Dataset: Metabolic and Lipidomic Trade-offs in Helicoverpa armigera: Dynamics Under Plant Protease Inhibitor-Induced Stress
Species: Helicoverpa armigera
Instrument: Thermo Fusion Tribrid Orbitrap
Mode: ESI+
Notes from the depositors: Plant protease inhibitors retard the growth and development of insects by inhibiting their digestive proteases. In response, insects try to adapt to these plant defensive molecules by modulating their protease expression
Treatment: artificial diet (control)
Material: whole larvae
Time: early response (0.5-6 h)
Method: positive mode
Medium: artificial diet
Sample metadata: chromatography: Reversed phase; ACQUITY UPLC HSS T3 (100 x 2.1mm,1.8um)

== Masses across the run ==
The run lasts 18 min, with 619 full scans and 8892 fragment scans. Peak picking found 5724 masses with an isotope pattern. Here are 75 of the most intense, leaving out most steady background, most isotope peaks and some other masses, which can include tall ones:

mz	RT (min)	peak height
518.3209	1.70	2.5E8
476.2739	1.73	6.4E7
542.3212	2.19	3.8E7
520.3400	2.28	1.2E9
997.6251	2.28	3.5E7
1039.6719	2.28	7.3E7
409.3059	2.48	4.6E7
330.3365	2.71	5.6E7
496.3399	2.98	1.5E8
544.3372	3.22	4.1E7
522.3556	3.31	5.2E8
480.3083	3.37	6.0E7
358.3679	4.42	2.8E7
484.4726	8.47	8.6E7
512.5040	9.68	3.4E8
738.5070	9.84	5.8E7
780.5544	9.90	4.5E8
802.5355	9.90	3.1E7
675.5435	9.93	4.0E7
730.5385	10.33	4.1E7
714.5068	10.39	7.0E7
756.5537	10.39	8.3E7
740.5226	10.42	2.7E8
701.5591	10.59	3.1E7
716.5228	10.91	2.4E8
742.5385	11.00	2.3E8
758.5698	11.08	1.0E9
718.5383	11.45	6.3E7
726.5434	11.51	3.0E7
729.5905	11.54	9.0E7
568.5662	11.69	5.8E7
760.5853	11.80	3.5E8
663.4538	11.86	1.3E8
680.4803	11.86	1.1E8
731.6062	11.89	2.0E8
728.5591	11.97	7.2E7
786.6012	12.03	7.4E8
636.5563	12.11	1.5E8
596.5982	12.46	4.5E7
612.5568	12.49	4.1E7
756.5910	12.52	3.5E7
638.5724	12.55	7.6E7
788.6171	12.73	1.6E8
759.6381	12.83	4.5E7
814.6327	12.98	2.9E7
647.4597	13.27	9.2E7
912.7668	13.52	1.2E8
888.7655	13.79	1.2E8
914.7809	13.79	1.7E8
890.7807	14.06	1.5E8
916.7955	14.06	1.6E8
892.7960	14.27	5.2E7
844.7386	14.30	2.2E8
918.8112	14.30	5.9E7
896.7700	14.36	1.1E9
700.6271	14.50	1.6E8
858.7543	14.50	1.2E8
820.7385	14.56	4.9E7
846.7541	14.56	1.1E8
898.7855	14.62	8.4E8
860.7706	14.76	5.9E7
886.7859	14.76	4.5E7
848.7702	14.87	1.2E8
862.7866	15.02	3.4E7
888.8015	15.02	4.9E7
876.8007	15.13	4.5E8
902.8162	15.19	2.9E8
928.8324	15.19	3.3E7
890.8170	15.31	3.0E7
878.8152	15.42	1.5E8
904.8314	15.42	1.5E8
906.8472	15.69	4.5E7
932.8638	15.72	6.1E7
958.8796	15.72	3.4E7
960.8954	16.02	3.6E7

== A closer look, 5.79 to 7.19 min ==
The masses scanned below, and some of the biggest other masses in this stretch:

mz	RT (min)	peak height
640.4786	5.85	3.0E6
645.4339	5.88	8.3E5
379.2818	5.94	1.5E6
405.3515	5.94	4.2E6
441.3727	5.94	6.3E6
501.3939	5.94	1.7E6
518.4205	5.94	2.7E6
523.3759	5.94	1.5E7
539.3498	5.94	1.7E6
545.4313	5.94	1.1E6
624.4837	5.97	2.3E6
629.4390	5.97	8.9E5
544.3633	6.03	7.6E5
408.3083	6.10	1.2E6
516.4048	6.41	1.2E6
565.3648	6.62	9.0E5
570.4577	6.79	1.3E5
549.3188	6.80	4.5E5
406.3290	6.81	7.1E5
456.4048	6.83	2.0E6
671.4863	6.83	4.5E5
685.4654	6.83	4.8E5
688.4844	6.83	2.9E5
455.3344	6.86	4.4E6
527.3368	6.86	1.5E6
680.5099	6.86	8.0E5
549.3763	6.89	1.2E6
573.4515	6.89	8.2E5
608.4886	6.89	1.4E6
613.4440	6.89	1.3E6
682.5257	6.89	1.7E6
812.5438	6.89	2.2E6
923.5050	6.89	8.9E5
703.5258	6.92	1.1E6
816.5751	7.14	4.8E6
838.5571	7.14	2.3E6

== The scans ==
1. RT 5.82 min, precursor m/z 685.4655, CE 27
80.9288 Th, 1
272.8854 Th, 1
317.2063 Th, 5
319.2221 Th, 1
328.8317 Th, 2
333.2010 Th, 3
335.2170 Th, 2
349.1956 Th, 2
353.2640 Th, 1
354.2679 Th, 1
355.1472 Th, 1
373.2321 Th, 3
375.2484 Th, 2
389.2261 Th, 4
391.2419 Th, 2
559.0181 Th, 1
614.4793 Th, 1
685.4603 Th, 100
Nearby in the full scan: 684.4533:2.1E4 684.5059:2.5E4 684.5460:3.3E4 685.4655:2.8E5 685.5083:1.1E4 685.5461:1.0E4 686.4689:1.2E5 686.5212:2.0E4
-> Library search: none. Tentative formulas, best first: C39H66NaO8+, score 0.61. Top candidate: [M+Na]+ of C39H66O8. Under C39H66NaO8+: fragment formulas: 391.2419 C21H36NaO5+, 389.2261 C21H34NaO5+, 375.2484 C21H36NaO4+, 373.2321 C21H34NaO4+, 353.2640 C19H38NaO4+, 349.1956 C18H30NaO5+, 335.2170 C18H32NaO4+, 333.2010 C18H30NaO4+, 319.2221 C18H32NaO3+, 317.2063 C18H30NaO3+.

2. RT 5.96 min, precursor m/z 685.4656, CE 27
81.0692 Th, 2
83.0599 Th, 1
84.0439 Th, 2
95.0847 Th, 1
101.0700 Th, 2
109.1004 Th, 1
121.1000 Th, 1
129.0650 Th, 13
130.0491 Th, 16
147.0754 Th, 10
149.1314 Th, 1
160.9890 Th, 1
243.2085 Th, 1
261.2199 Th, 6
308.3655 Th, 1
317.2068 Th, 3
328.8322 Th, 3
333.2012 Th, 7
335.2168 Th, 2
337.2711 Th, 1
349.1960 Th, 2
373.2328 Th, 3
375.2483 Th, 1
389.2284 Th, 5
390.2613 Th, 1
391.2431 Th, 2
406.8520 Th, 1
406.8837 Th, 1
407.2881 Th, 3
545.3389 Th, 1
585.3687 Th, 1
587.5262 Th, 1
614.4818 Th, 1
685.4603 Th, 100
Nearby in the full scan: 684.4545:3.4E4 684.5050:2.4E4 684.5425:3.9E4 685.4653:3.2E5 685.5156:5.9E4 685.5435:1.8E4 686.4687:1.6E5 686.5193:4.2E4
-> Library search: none. Formula: undetermined. By mass alone: 149.1314 C11H17+, 147.0754 C5H11N2O3+, 130.0491 C5H8NO3+, 129.0650 C5H9N2O2+, 121.1000 C9H13+, 109.1004 C8H13+, 101.0700 C4H9N2O+, 95.0847 C7H11+, 84.0439 C4H6NO+, 83.0599 C4H7N2+, 81.0692 C6H9+.

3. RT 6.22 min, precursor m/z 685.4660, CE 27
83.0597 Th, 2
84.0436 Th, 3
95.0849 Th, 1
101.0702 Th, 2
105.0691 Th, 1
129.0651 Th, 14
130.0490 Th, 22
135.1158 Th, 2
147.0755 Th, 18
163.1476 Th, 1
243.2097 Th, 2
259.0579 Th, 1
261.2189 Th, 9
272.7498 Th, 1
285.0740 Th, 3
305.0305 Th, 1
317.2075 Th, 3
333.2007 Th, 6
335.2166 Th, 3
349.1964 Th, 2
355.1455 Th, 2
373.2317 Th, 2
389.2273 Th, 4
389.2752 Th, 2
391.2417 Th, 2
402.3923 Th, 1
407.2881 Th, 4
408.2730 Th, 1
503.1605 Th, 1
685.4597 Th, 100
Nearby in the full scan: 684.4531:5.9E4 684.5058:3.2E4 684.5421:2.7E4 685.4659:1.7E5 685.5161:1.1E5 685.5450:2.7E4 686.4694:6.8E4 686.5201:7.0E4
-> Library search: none. Tentative formulas, best first: C35H66N4O7P+, score 0.35. By mass alone: 163.1476 C12H19+, 147.0755 C5H11N2O3+, 135.1158 C10H15+, 130.0490 C5H8NO3+, 129.0651 C5H9N2O2+, 105.0691 C8H9+, 101.0702 C4H9N2O+, 95.0849 C7H11+, 84.0436 C4H6NO+, 83.0597 C4H7N2+.

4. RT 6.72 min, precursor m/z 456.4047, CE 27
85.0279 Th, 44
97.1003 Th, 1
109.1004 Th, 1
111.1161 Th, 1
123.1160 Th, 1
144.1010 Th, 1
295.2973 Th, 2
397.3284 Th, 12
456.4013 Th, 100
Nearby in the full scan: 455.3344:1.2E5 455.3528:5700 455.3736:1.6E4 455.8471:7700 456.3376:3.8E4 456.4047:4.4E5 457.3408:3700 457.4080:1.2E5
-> acylcarnitine; CAR 20:0; C27H53NO4; [M+H]+.
Peaks:
- 85.0279 C4H5O2+
- 295.2973 C20H39O+
- 397.3284 C24H45O4+
- 456.4013 precursor

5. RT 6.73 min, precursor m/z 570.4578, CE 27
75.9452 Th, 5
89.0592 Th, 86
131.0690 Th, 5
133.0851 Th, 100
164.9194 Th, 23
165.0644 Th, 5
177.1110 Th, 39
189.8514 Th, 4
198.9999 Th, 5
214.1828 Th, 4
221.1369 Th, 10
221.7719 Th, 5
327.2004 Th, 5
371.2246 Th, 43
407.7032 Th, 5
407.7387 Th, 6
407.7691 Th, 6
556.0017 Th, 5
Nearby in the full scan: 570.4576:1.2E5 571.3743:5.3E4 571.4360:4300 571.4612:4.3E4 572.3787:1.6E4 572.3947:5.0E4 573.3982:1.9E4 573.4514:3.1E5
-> Ion C29H64NO9+, likely [M+NH4]+ of C29H60O9; structure open. Estimated probability 0.93.
Candidates for C29H60O9 [M+NH4]+, with the chance of each:
- CCCCCCCCCCCC(C)OCCOCCOCCOCCOCCOCCOCCOCCO, p=26%
- CCCCCCCCCCCCCOCCOCCOCCOCCOCCOCCOCCOCCO, p=14%
- CCCCCCCCCCC(CC)OCCOCCOCCOCCOCCOCCOCCOCCO (in silico), p=4%
- CCCCCCC(CCCCCC)OCCOCCOCCOCCOCCOCCOCCOCCO (in silico), p=3%
- something else, p=53%
Peaks:
- 89.0592 C4H9O2+
- 131.0690 C6H11O3+
- 133.0851 C6H13O3+
- 177.1110 C8H17O4+
- 221.1369 C10H21O5+
- 327.2004 C14H31O8+
- 371.2246 C16H35O9+

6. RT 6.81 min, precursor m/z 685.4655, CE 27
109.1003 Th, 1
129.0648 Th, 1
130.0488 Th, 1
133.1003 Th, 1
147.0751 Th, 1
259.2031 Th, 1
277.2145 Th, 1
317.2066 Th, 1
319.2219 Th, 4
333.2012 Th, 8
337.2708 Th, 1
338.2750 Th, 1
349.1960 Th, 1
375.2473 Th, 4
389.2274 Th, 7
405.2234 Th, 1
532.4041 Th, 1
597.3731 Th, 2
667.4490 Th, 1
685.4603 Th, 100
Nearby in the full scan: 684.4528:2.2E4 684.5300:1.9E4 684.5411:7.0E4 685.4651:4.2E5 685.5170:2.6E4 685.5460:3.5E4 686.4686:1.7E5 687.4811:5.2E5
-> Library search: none. Formula: undetermined. By mass alone: 147.0751 C5H11N2O3+, 133.1003 C10H13+, 130.0488 C5H8NO3+, 129.0648 C5H9N2O2+, 109.1003 C8H13+.

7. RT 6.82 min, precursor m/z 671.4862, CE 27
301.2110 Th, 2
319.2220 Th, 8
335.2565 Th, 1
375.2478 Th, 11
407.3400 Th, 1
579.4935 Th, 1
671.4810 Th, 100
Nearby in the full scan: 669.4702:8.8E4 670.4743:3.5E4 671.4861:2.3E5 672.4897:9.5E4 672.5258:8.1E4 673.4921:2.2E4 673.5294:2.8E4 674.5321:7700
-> Ion C39H68NaO7+, likely [M+Na]+ of C39H68O7; structure open. Estimated probability 0.82.
Peaks:
- 301.2110 C18H30NaO2+
- 319.2220 C18H32NaO3+
- 335.2565 C21H35O3+
- 375.2478 C21H36NaO4+
- 671.4810 precursor

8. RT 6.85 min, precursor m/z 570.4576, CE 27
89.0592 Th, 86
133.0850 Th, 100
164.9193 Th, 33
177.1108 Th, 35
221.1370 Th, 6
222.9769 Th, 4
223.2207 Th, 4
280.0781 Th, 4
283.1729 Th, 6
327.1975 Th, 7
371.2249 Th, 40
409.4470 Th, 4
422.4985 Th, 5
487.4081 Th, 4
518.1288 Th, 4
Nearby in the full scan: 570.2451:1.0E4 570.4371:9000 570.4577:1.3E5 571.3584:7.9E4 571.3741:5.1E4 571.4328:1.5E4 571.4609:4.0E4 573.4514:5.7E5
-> Ion C29H64NO9+, likely [M+NH4]+ of C29H60O9; structure open. Estimated probability 0.93.
Candidates for C29H60O9 [M+NH4]+, with the chance of each:
- CCCCCCCCCCCC(C)OCCOCCOCCOCCOCCOCCOCCOCCO, p=26%
- CCCCCCCCCCCCCOCCOCCOCCOCCOCCOCCOCCOCCO, p=14%
- CCCCCCCCCCC(CC)OCCOCCOCCOCCOCCOCCOCCOCCO (in silico), p=4%
- CCCCCCC(CCCCCC)OCCOCCOCCOCCOCCOCCOCCOCCO (in silico), p=3%
- something else, p=53%
Peaks:
- 89.0592 C4H9O2+
- 133.0850 C6H13O3+
- 177.1108 C8H17O4+
- 221.1370 C10H21O5+
- 283.1729 C12H27O7+
- 371.2249 C16H35O9+

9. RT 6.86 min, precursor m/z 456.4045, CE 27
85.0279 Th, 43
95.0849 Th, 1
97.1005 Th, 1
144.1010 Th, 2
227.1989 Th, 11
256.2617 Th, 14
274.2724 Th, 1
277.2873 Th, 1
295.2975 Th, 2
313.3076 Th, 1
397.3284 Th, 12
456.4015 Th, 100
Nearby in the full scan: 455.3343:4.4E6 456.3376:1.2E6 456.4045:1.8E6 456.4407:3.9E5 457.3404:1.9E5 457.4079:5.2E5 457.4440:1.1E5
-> Lipid: CAR 20:0 (C27H53NO4, [M+H]+). Branching and the place of the chain on the backbone are not determined.
Peaks:
- 85.0279 C4H5O2+
- 227.1989 C14H27O2+
- 256.2617 C16H34NO+
- 295.2975 C20H39O+
- 397.3284 C24H45O4+
- 456.4015 precursor

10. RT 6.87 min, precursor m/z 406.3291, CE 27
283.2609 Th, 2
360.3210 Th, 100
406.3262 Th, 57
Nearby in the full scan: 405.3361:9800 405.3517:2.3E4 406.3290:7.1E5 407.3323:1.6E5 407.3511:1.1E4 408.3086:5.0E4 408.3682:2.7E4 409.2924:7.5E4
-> Tentative composition C23H45NNaO3+. This scan alone may not settle the call. Estimated probability 0.70.
Candidates for C23H45NO3 [M+Na]+, with the chance of each:
- Serinolamide A, CCCCCCCCCCCCCC=CCCC(=O)N(C)C(CO)COC, p=17%
- something else, p=83%
Peaks:
- 360.3210 C22H43NNaO+
- 406.3262 precursor

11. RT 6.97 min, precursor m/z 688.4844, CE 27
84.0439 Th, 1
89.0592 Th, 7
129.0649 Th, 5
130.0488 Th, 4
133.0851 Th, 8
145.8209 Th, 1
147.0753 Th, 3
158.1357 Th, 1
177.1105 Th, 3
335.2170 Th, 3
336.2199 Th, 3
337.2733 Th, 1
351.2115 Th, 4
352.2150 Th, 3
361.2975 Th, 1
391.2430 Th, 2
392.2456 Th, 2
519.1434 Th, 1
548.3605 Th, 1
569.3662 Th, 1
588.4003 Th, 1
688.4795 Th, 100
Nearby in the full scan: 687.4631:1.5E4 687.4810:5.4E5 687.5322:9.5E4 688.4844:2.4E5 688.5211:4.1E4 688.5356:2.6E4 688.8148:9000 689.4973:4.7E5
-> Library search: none. Formula: undetermined. By mass alone: 147.0753 C5H11N2O3+, 133.0851 C6H13O3+, 130.0488 C5H8NO3+, 129.0649 C5H9N2O2+, 89.0592 C4H9O2+, 84.0439 C4H6NO+.

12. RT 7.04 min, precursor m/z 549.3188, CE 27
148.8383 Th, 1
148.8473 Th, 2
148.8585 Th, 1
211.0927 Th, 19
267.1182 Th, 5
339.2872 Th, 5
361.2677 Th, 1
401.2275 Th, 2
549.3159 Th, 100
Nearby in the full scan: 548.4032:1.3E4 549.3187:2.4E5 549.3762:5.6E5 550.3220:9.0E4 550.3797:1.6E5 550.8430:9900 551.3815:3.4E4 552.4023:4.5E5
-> Ion C32H46NaO6+, likely [M+Na]+ of C32H46O6; structure open. Another ion of the same compound would help confirm this. Estimated probability 0.73. The spectrum may be mixed.
Peaks:
- 211.0927 C9H16NaO4+
- 267.1182 C12H20NaO5+
- 339.2872 C21H39O3+
- 401.2275 C22H34NaO5+
- 549.3159 precursor

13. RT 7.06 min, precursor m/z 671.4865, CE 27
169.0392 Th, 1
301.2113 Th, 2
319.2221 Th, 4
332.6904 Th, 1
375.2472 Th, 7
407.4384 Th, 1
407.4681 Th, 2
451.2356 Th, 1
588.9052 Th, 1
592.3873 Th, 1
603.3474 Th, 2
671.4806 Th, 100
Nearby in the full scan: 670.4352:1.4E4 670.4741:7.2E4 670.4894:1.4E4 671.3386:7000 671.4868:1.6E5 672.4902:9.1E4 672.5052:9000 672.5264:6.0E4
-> Tentative composition C39H68NaO7+.
Peaks:
- 301.2113 C18H30NaO2+
- 319.2221 C18H32NaO3+
- 375.2472 C21H36NaO4+
- 671.4806 precursor

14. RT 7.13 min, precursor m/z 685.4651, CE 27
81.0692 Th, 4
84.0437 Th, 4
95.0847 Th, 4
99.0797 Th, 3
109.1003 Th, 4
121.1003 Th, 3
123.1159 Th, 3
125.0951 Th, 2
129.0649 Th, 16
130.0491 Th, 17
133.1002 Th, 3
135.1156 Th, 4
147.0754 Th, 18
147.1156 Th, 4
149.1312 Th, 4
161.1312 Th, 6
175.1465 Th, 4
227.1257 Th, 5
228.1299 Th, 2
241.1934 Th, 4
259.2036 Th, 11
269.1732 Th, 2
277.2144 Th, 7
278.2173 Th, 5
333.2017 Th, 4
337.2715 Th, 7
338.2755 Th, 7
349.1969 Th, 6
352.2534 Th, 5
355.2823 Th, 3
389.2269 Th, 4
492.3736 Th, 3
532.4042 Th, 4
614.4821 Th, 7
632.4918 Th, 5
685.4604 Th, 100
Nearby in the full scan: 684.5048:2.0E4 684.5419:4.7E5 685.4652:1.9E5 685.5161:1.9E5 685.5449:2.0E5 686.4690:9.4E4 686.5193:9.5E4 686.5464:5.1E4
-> Tentative composition C39H66NaO8+. The call may need more than this one scan. Estimated probability 0.53. The spectrum may be mixed.
Peaks:
- 81.0692 C6H9+
- 95.0847 C7H11+
- 99.0797 C6H11O+
- 109.1003 C8H13+
- 121.1003 C9H13+
- 123.1159 C9H15+
- 125.0951 C8H13O+
- 133.1002 C10H13+
- 135.1156 C10H15+
- 147.1156 C11H15+
- 149.1312 C11H17+
- 161.1312 C12H17+
- 175.1465 C13H19+
- 227.1257 C12H19O4+
- 241.1934 C18H25+
- 259.2036 C18H27O+
- 269.1732 C15H25O4+
- 277.2144 C18H29O2+
- 333.2017 C18H30NaO4+
- 337.2715 C21H37O3+
- 349.1969 C18H30NaO5+
- 355.2823 C21H39O4+
- 389.2269 C21H34NaO5+
- 685.4604 precursor

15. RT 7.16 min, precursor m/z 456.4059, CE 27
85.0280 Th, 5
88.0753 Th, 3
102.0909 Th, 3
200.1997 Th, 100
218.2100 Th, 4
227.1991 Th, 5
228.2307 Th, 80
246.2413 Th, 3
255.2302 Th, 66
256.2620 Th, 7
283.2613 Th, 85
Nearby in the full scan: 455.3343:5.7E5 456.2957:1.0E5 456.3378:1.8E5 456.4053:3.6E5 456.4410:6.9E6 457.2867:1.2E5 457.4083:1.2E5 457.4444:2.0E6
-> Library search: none. Tentative formulas, best first: C27H54NO4+, score 0.71. Top candidate: [M+H]+ of C27H53NO4. Under C27H54NO4+: fragments: 283.2613 C18H35O2+, 256.2620 C16H34NO+, 255.2302 C16H31O2+, 228.2307 C14H30NO+, 227.1991 C14H27O2+, 200.1997 C12H26NO+, 85.0280 C4H5O2+. The spectrum may be mixed.

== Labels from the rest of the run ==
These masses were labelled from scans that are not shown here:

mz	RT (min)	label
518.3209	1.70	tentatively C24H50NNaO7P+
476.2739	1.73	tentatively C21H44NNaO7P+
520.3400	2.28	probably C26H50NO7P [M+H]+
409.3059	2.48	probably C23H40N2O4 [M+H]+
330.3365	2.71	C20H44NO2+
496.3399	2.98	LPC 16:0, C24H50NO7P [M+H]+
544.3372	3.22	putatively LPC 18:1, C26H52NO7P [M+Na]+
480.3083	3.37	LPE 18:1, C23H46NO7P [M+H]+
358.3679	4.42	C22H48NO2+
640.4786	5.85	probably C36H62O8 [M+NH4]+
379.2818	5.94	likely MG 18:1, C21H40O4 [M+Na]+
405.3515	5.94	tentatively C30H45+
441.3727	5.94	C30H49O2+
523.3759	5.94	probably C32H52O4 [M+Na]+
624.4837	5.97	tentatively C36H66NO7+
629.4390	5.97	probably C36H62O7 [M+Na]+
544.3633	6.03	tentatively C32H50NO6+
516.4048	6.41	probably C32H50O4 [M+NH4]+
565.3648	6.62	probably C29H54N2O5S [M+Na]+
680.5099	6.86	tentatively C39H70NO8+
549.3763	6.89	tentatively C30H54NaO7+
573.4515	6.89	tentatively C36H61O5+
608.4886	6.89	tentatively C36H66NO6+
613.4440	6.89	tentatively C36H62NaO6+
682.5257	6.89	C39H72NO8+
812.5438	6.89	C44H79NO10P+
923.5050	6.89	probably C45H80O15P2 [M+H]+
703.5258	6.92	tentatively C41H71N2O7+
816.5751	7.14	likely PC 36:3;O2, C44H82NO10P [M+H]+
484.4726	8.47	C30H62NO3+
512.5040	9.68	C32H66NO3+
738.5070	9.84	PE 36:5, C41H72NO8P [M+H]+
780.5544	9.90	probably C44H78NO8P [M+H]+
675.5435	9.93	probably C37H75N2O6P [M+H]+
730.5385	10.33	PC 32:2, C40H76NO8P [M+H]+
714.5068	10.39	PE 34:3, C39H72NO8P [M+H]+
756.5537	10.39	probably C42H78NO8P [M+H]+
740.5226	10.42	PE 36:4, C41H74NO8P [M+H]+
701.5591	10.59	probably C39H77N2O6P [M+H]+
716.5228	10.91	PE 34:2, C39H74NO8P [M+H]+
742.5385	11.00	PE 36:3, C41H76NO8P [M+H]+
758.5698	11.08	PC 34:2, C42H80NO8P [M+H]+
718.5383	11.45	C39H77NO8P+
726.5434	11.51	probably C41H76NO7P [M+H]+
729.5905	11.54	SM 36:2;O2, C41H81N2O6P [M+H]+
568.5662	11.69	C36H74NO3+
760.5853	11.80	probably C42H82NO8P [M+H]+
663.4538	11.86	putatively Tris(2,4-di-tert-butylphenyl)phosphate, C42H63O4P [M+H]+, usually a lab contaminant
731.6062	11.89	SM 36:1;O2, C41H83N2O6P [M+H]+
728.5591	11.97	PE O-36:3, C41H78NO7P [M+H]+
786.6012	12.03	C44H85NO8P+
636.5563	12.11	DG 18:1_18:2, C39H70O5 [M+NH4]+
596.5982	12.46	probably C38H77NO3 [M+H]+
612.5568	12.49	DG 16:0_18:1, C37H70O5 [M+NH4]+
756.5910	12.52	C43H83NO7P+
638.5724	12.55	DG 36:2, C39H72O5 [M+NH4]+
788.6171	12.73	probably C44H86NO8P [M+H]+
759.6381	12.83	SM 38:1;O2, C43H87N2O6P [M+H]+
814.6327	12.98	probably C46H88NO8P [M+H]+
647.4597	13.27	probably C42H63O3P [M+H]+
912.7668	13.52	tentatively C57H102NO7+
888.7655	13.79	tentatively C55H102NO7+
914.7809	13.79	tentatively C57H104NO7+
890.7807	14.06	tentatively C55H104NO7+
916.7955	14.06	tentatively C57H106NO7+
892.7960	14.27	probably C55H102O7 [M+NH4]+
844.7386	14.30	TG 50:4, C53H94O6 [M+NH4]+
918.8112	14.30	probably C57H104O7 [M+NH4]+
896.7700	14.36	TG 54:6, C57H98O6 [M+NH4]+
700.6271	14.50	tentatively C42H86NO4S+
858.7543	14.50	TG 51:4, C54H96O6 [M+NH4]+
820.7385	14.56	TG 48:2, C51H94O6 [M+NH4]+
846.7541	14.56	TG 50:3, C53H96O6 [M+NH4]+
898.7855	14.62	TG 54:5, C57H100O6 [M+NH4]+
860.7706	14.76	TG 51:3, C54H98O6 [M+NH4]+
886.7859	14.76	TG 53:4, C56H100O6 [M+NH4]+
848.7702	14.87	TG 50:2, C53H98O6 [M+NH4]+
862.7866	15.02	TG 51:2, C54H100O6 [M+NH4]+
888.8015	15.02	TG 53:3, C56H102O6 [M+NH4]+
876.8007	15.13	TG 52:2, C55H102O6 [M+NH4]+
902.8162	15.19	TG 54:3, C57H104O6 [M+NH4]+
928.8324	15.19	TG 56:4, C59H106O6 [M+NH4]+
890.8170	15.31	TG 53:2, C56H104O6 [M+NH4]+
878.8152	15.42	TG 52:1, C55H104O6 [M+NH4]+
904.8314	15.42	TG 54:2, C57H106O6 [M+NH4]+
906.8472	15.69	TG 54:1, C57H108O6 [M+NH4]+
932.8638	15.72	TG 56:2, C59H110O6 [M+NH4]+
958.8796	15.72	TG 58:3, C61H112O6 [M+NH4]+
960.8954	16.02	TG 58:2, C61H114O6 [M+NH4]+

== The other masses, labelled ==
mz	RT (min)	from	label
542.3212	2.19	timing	probably [M+Na]+ of the molecule that gives 520.3400 (C26H50NO7P)
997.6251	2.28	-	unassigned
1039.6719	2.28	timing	probably [2M+H]+ of the molecule that gives 520.3400 (C26H50NO7P)
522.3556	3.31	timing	probably [M+H]+ of the molecule that gives 544.3372 (putatively LPC 18:1)
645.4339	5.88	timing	probably [M+Na]+ of the molecule that gives 640.4786 (C36H62O8)
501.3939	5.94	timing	probably [M+H]+ of the molecule that gives 523.3759 (C32H52O4)
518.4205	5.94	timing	probably [M+NH4]+ of the molecule that gives 523.3759 (C32H52O4)
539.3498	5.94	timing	probably [M+K]+ of the molecule that gives 523.3759 (C32H52O4)
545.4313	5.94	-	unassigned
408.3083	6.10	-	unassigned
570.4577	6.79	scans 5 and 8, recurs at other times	probably C29H60O9 [M+NH4]+ (perhaps background, or a peak's tail)
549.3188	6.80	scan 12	probably C32H46O6 [M+Na]+ (the spectrum may be mixed)
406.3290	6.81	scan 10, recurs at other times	tentatively C23H45NNaO3+ (perhaps background, or a peak's tail)
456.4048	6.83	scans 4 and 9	CAR 20:0, C27H53NO4 [M+H]+
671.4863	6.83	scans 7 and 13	probably C39H68O7 [M+Na]+
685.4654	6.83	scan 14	tentatively C39H66NaO8+ (the spectrum may be mixed)
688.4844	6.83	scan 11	unassigned
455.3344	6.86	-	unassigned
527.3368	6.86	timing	probably [M+H]+ of the molecule that gives 549.3188 (C32H46O6)
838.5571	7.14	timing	probably [M+Na]+ of the molecule that gives 816.5751 (likely PC 36:3;O2)
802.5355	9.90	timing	probably [M+Na]+ of the molecule that gives 780.5544 (C44H78NO8P)
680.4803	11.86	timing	probably [M+NH4]+ of the molecule that gives 663.4538 (putatively Tris(2,4-di-tert-butylphenyl)phosphate), usually a lab contaminant

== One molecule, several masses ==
- At 2.28 min, 3 masses probably come from one molecule, C26H50NO7P: 520.3400 [M+H]+, 542.3212 [M+Na]+ and 1039.6719 [2M+H]+.
- At 3.22 min, 2 masses probably come from one molecule, putatively LPC 18:1 (C26H52NO7P): 544.3372 [M+Na]+ and 522.3556 [M+H]+.
- At 5.85 min, 2 masses probably come from one molecule, C36H62O8: 640.4786 [M+NH4]+ and 645.4339 [M+Na]+.
- At 5.94 min, 4 masses probably come from one molecule, C32H52O4: 523.3759 [M+Na]+, 501.3939 [M+H]+, 518.4205 [M+NH4]+ and 539.3498 [M+K]+.
- At 6.80 min, 2 masses probably come from one molecule, C32H46O6: 549.3188 [M+Na]+ and 527.3368 [M+H]+.
- At 7.14 min, 2 masses probably come from one molecule, likely PC 36:3;O2 (C44H82NO10P): 816.5751 [M+H]+ and 838.5571 [M+Na]+.
- At 9.90 min, 2 masses probably come from one molecule, C44H78NO8P: 780.5544 [M+H]+ and 802.5355 [M+Na]+.
- At 11.86 min, 2 masses probably come from one molecule, putatively Tris(2,4-di-tert-butylphenyl)phosphate (C42H63O4P), usually a lab contaminant: 663.4538 [M+H]+ and 680.4803 [M+NH4]+.